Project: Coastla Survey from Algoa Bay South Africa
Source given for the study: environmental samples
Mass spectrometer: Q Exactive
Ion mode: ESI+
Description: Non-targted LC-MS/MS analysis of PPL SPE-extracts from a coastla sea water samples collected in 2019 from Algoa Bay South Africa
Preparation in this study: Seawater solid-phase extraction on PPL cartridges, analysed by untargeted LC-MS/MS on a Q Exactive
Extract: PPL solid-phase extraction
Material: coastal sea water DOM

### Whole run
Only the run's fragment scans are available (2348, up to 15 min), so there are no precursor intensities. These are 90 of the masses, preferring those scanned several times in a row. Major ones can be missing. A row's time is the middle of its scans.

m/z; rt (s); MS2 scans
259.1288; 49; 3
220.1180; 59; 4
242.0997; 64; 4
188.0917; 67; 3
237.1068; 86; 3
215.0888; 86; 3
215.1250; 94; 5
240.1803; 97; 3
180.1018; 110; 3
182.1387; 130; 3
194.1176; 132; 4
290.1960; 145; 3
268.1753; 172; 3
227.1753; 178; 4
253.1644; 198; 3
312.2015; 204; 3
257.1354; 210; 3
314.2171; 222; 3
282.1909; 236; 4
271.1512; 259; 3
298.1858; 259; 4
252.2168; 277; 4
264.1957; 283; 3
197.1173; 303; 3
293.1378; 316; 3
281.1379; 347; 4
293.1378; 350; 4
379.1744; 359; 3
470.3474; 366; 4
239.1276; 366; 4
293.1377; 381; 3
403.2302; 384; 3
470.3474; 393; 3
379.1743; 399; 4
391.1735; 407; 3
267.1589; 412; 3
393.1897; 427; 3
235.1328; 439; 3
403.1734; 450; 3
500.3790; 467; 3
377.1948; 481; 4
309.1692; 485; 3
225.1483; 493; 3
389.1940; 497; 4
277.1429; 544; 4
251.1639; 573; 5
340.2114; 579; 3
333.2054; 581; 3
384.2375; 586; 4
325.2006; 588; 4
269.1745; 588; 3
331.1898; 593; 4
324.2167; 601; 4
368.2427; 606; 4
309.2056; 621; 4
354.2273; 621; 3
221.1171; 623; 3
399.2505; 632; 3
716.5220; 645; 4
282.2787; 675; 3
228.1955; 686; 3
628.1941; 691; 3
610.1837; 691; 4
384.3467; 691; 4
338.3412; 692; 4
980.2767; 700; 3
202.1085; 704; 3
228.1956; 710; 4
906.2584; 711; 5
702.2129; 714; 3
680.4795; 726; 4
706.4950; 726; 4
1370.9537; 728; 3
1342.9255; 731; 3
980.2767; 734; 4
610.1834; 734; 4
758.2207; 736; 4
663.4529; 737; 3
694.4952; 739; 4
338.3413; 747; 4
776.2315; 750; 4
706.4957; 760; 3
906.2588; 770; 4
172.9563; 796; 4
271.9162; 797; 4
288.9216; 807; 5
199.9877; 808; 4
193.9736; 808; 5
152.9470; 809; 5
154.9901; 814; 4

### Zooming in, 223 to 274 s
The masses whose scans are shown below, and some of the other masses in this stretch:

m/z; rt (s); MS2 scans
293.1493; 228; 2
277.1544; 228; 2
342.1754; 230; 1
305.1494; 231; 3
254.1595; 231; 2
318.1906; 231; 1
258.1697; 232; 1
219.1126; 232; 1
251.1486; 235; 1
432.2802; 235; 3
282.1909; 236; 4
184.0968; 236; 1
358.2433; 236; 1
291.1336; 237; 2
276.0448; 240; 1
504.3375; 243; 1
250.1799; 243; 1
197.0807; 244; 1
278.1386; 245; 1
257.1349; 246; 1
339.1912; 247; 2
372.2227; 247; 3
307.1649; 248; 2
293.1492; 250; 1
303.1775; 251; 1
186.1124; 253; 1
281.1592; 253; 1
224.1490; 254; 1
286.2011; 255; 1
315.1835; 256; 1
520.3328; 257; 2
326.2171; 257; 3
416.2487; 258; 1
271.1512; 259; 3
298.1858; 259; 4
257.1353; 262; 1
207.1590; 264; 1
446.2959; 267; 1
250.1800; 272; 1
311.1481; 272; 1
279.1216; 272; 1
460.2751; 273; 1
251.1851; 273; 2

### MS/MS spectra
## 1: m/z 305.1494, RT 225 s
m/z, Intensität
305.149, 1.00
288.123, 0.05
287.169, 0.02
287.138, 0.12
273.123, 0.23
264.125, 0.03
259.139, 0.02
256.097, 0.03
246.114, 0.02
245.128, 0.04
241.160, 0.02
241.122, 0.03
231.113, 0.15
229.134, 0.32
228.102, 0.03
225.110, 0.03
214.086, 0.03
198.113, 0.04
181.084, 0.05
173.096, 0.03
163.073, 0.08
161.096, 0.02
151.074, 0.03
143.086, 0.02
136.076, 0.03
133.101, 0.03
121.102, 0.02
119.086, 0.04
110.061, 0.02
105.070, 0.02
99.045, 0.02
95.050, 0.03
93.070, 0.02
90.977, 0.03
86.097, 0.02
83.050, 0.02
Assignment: Ion C16H21N2O4+, likely [M+H]+ of C16H20N2O4; structure open. (p = 0.72).
Peaks: 83.050: C5H7O+; 86.097: C5H12N+; 93.070: C7H9+; 95.050: C6H7O+; 99.045: C5H7O2+; 105.070: C8H9+; 110.061: C6H8NO+ loss of C10H13NO3; 119.086: C9H11+ loss of C7H10N2O4; 121.102: C9H13+ loss of C7H8N2O4; 136.076: C8H10NO+ loss of C8H11NO3; 143.086: C11H11+ loss of C5H10N2O4; 161.096: C11H13O+ loss of C5H8N2O3; 173.096: C12H13O+ loss of C4H8N2O3; 198.113: C10H16NO3+ loss of C6H5NO; 214.086: C13H12NO2+ loss of C3H9NO2; 228.102: C14H14NO2+ loss of C2H7NO2; 229.134: C14H17N2O+ loss of C2H4O3; 231.113: C13H15N2O2+ loss of C3H6O2; 245.128: C14H17N2O2+ loss of C2H4O2; 246.114: C14H16NO3+ loss of C2H5NO; 256.097: C15H14NO3+; 264.125: C14H18NO4+ loss of C2H3N; 273.123: C15H17N2O3+ loss of CH4O; 288.123: C16H18NO4+ loss of NH3; 305.149: C16H21N2O4+ precursor

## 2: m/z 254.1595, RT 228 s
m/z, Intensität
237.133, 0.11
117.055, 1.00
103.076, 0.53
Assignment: Composition C10H24NO6+; not identified further. (p = 1.00). Class: Carboxylic acids and derivatives.
Peaks: 103.076: C5H11O2+ loss of C5H13NO4; 117.055: C5H9O3+; 237.133: C10H21O6+ loss of NH3

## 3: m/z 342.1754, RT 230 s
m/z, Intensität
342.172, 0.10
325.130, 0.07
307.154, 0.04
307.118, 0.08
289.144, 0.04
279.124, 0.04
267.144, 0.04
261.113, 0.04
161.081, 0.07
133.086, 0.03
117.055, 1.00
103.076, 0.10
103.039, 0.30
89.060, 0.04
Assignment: Tentatively COC(=O)COCCOCCOCCOCCOCC(=O)O or a related isomer (C13H24O9, [M+NH4]+). (p = 0.50). Class: Carboxylic acids and derivatives.
Peaks: 103.039: C4H7O3+; 103.076: C5H11O2+; 117.055: C5H9O3+; 161.081: C7H13O4+ loss of C6H15NO5
Possible structures for C13H24O9 [M+NH4]+ (probability): COC(=O)COCCOCCOCCOCCOCC(=O)O (24%); not listed (76%)

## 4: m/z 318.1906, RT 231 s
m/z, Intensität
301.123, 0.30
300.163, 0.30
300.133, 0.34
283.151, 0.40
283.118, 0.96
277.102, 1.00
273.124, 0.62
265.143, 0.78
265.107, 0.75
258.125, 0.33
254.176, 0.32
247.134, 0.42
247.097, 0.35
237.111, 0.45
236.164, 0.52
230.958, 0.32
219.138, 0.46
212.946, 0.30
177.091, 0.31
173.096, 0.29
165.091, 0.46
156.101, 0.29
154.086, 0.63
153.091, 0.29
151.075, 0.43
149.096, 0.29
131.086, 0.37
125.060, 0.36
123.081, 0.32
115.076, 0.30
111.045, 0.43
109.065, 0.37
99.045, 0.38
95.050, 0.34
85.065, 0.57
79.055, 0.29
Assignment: Tentative composition C15H28NO6+. This scan alone may not settle the call. (p = 0.89).
Peaks: 79.055: C6H7+; 85.065: C5H9O+; 95.050: C6H7O+; 99.045: C5H7O2+; 109.065: C7H9O+; 111.045: C6H7O2+; 115.076: C6H11O2+; 123.081: C8H11O+ loss of C7H17NO5; 125.060: C7H9O2+ loss of C8H19NO4; 131.086: C10H11+; 149.096: C10H13O+; 151.075: C9H11O2+; 153.091: C9H13O2+ loss of C6H15NO4; 154.086: C8H12NO2+ loss of C7H16O4; 165.091: C10H13O2+; 173.096: C12H13O+; 219.138: C14H19O2+; 236.164: C14H22NO2+; 247.134: C15H19O3+; 254.176: C14H24NO3+ loss of CH2O2 + H2O; 265.143: C15H21O4+ loss of 2 H2O + NH3

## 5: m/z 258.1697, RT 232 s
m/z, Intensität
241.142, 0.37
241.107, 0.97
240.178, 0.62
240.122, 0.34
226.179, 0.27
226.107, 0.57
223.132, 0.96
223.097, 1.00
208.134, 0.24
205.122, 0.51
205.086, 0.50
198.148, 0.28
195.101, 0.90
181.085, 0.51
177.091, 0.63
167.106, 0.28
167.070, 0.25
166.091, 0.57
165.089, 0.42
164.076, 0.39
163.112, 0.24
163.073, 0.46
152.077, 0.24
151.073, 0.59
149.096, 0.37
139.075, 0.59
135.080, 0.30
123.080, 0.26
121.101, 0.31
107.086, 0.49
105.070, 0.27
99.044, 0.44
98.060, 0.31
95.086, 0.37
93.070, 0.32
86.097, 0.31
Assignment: Tentative composition C13H24NO4+. This ion alone may not settle the call.

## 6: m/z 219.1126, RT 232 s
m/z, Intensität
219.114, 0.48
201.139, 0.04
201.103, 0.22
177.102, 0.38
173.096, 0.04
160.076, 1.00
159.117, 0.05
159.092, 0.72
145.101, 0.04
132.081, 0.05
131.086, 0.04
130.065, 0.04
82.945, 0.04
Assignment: Tentatively N-Acetylserotonin, CC(=O)NCCc1c[nH]c2ccc(O)cc12 or a related isomer (C12H14N2O2, [M+H]+). (p = 0.52). Class: Indoles and derivatives.
Peaks: 131.086: C10H11+ loss of C2H4N2O2; 132.081: C9H10N+ loss of C3H5NO2; 145.101: C11H13+ loss of CH2N2O2; 159.092: C10H11N2+ loss of C2H4O2; 160.076: C10H10NO+ loss of C2H5NO; 177.102: C10H13N2O+ loss of C2H2O; 201.103: C12H13N2O+ loss of H2O; 219.114: C12H15N2O2+ precursor
Possible structures for C12H14N2O2 [M+H]+ (probability): N-Acetylserotonin, CC(=O)NCCc1c[nH]c2ccc(O)cc12 (10%); N-[2-(2-oxo-1,3-dihydroindol-3-yl)ethyl]acetamide, CC(=O)NCCC1C(=O)Nc2ccccc21 (9%); 1-acetyl-1,2,3,3a,8,8ahexahydropyrrolo[2,3-b]indol-3a-ol, CC(=O)N1CCC2(O)c3ccccc3NC12 (4%); not listed (77%)

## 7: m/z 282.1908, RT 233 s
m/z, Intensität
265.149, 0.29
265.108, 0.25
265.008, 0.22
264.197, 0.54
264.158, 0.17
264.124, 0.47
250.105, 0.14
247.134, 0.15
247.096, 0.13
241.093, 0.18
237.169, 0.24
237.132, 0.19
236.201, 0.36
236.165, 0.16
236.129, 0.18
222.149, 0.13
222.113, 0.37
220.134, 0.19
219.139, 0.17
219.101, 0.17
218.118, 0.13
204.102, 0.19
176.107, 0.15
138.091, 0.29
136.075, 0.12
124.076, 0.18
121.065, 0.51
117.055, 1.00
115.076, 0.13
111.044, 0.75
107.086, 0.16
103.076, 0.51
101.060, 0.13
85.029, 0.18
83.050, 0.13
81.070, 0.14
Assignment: Composition C12H28NO6+; not identified further. This scan alone may not settle the call.

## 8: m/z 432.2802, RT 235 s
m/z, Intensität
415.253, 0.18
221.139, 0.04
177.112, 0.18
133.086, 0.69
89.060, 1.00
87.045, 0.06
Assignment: [M+NH4]+ of C18H38O10, probably Nonaethylene glycol, OCCOCCOCCOCCOCCOCCOCCOCCOCCO. (p = 0.88). Class: Organooxygen compounds.
Peaks: 87.045: C4H7O2+; 89.060: C4H9O2+; 177.112: C8H17O4+; 415.253: C18H39O10+ loss of NH3
Possible structures for C18H38O10 [M+NH4]+ (probability): Nonaethylene glycol, OCCOCCOCCOCCOCCOCCOCCOCCOCCO (88%); not listed (12%)

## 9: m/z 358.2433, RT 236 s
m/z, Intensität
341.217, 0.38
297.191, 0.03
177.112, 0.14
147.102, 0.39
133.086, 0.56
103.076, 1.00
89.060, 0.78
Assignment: [M+NH4]+ of C15H32O8, probably COCCOCCOCCOCCOCCOCCOCCO. (p = 0.76). Class: Organooxygen compounds.
Peaks: 89.060: C4H9O2+; 103.076: C5H11O2+; 147.102: C7H15O3+; 177.112: C8H17O4+; 341.217: C15H33O8+ loss of NH3
Possible structures for C15H32O8 [M+NH4]+ (probability): COCCOCCOCCOCCOCCOCCOCCO (76%); not listed (24%)

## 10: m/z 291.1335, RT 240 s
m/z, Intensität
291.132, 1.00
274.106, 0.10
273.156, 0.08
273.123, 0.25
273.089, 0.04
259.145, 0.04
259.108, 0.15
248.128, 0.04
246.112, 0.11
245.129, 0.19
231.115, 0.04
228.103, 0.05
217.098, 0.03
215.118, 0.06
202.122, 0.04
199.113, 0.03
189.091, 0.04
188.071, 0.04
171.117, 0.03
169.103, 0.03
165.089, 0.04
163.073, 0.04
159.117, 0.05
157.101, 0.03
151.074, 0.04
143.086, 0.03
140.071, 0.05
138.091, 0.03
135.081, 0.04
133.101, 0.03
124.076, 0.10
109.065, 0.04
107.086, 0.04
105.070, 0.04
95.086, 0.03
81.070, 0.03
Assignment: Precursor loses CH4O to 259.108, HNCO to 248.128, CH3NO to 246.112, CH2O2 to 245.129. Small ions: 159.117 C12H15+, 157.101 C12H13+, 143.086 C11H11+, 140.071 C7H10NO2+, 135.081 C9H11O+, 124.076 C7H10NO+, 109.065 C7H9O+, 107.086 C8H11+, 105.070 C8H9+, 95.086 C7H11+, 81.070 C6H9+.

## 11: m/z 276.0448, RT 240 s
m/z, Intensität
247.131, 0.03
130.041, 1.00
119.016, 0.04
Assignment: Tentative composition C9H11FN3O4S+. (p = 0.63).
Peaks: 119.016: C4H7O2S+ loss of C5H4FN3O2
Possible structures for C9H10FN3O4S [M+H]+ (probability): COC(=O)C1OC(n2cc(F)c(N)nc2=O)CS1 (in silico) (17%); not listed (83%)

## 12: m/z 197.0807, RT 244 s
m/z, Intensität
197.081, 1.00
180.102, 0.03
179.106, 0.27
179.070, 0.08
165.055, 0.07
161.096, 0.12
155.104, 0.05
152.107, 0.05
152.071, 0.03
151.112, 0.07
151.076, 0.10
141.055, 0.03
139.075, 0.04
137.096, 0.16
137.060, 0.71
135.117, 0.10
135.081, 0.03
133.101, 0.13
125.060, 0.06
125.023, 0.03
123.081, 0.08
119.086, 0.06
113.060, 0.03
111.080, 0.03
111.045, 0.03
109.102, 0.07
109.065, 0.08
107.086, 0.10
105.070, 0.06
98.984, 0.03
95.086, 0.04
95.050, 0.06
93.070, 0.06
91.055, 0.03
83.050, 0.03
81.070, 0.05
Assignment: Ion C10H13O4+, likely [M+H]+ of C10H12O4; structure open. (p = 0.72).
Peaks: 81.070: C6H9+ loss of C4H4O4; 91.055: C7H7+ loss of C3H6O4; 93.070: C7H9+ loss of C3H4O4; 95.050: C6H7O+ loss of C4H6O3; 95.086: C7H11+ loss of C3H2O4; 105.070: C8H9+ loss of C2H4O4; 107.086: C8H11+ loss of C2H2O4; 109.065: C7H9O+ loss of C3H4O3; 109.102: C8H13+ loss of C2O4; 113.060: C6H9O2+ loss of C4H4O2; 119.086: C9H11+ loss of CH2O4; 123.081: C8H11O+ loss of C2H2O3; 125.023: C6H5O3+ loss of C4H8O; 125.060: C7H9O2+ loss of C3H4O2; 135.081: C9H11O+ loss of CH2O3; 137.060: C8H9O2+ loss of C2H4O2; 139.075: C8H11O2+ loss of C2H2O2; 141.055: C7H9O3+ loss of C3H4O; 151.076: C9H11O2+ loss of CH2O2; 165.055: C9H9O3+ loss of CH4O; 197.081: C10H13O4+ precursor

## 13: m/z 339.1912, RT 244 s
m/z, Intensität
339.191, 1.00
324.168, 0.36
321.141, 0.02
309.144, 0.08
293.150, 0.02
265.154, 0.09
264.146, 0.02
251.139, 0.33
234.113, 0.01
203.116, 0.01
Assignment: Tentative composition C17H27N2O5+. (p = 0.79).
Peaks: 251.139: C13H19N2O3+ loss of C4H8O2; 265.154: C14H21N2O3+ loss of C3H6O2; 293.150: C15H21N2O4+ loss of C2H6O; 309.144: C15H21N2O5+ loss of C2H6; 324.168: C16H24N2O5+•; 339.191: C17H27N2O5+ precursor

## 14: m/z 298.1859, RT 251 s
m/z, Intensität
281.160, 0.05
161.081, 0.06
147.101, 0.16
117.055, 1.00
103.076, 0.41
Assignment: Ion C12H28NO7+, likely [M+NH4]+ of C12H24O7; structure open. (p = 1.00). Class: Carboxylic acids and derivatives.
Peaks: 103.076: C5H11O2+ loss of C7H17NO5; 117.055: C5H9O3+; 147.101: C7H15O3+ loss of C5H13NO4; 161.081: C7H13O4+; 281.160: C12H25O7+ loss of NH3
Possible structures for C12H24O7 [M+NH4]+ (probability): COCCOCCOCCOCCOCC(=O)OC (43%); COCCOCCOCCOCCOC(=O)COC (25%); not listed (32%)

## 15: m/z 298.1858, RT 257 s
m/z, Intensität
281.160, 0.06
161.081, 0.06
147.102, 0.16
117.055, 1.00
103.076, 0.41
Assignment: Ion C12H28NO7+, likely [M+NH4]+ of C12H24O7; structure open. (p = 1.00). Class: Carboxylic acids and derivatives.
Peaks: 103.076: C5H11O2+ loss of C7H17NO5; 117.055: C5H9O3+; 147.102: C7H15O3+ loss of C5H13NO4; 161.081: C7H13O4+; 281.160: C12H25O7+ loss of NH3
Possible structures for C12H24O7 [M+NH4]+ (probability): COCCOCCOCCOCCOCC(=O)OC (43%); COCCOCCOCCOCCOC(=O)COC (25%); not listed (32%)

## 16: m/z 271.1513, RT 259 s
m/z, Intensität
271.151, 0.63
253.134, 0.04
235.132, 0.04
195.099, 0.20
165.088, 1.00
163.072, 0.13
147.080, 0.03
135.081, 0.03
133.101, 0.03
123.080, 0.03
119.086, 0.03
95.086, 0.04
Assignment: Composition C10H19N6O3+; not identified further. This ion alone may not settle the call. (p = 0.91).
Peaks: 165.088: C6H9N6+ loss of C4H10O3; 195.099: C7H11N6O+ loss of C3H8O2; 271.151: C10H19N6O3+ precursor

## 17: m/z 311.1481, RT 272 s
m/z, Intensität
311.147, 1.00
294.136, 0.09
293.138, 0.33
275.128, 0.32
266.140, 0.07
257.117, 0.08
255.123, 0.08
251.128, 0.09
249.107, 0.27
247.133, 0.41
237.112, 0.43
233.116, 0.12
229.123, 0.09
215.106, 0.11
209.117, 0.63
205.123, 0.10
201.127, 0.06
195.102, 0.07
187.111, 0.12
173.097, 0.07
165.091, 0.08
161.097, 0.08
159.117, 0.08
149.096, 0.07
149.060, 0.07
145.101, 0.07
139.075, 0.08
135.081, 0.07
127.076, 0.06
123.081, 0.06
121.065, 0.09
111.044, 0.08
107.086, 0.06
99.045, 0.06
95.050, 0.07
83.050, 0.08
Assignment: Precursor loses H2O to 293.138, 2 H2O to 275.128, C2H4O2 to 251.128, CH2O2 + H2O to 247.133. Small ions: 159.117 C12H15+, 149.096 C10H13O+, 145.101 C11H13+, 135.081 C9H11O+, 127.076 C7H11O2+, 123.081 C8H11O+, 121.065 C8H9O+, 111.044 C6H7O2+, 107.086 C8H11+, 99.045 C5H7O2+, 95.050 C6H7O+, 83.050 C5H7O+.

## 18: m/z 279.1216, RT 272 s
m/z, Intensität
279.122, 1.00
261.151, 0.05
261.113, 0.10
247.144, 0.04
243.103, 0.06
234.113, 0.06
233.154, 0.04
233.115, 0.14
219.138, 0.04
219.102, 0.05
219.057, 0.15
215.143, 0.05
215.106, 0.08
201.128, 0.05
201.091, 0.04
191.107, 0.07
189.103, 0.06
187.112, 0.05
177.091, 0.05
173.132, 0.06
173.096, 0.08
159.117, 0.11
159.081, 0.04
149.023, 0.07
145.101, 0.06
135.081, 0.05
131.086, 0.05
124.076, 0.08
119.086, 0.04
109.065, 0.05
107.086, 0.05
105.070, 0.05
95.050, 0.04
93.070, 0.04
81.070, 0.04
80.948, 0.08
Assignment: Precursor loses C2H4O2 to 219.102, CH2O2 + H2O to 215.106. Small ions: 173.132 C13H17+, 159.117 C12H15+, 145.101 C11H13+, 135.081 C9H11O+, 131.086 C10H11+, 119.086 C9H11+, 109.065 C7H9O+, 107.086 C8H11+, 105.070 C8H9+, 95.050 C6H7O+, 93.070 C7H9+, 81.070 C6H9+.

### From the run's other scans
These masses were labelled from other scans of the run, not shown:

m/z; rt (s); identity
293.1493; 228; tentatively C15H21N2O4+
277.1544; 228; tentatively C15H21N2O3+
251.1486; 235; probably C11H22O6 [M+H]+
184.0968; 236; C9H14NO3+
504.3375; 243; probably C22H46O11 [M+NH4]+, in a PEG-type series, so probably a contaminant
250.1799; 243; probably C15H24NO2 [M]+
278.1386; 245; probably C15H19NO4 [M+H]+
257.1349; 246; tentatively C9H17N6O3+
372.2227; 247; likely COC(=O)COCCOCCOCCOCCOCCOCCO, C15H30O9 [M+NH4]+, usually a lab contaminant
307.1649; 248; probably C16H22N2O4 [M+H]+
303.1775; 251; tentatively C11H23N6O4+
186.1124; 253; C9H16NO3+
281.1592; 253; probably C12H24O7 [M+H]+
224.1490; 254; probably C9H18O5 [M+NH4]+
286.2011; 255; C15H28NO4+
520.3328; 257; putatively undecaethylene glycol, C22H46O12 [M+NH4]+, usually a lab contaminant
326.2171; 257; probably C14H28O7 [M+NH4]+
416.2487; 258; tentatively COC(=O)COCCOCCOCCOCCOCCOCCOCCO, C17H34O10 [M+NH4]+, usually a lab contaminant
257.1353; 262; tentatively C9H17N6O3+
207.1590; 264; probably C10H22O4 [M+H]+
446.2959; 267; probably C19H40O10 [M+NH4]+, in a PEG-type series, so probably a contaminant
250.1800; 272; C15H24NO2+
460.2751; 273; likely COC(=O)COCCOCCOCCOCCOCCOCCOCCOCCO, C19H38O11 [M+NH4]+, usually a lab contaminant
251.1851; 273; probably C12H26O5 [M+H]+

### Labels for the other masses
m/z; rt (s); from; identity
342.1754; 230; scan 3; tentatively COC(=O)COCCOCCOCCOCCOCC(=O)O or an isomer, C13H24O9 [M+NH4]+, usually a lab contaminant
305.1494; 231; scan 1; probably C16H20N2O4 [M+H]+
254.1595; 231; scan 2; C10H24NO6+, in a PEG-type series, so probably a contaminant
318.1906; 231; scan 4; tentatively C15H28NO6+
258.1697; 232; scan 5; tentatively C13H24NO4+
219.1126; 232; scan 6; tentatively N-Acetylserotonin or an isomer, C12H14N2O2 [M+H]+
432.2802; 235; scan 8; likely Nonaethylene glycol, C18H38O10 [M+NH4]+, usually a lab contaminant
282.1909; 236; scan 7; probably C12H28NO6+
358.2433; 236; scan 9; likely COCCOCCOCCOCCOCCOCCOCCO, C15H32O8 [M+NH4]+, usually a lab contaminant
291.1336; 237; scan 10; unassigned
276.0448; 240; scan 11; tentatively C9H11FN3O4S+
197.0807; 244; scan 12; probably C10H12O4 [M+H]+
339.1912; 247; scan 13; tentatively C17H27N2O5+
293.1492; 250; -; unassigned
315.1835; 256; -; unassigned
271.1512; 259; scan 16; probably C10H19N6O3+
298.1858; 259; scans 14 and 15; probably C12H24O7 [M+NH4]+, in a PEG-type series, so probably a contaminant
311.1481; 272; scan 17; unassigned
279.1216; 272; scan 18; unassigned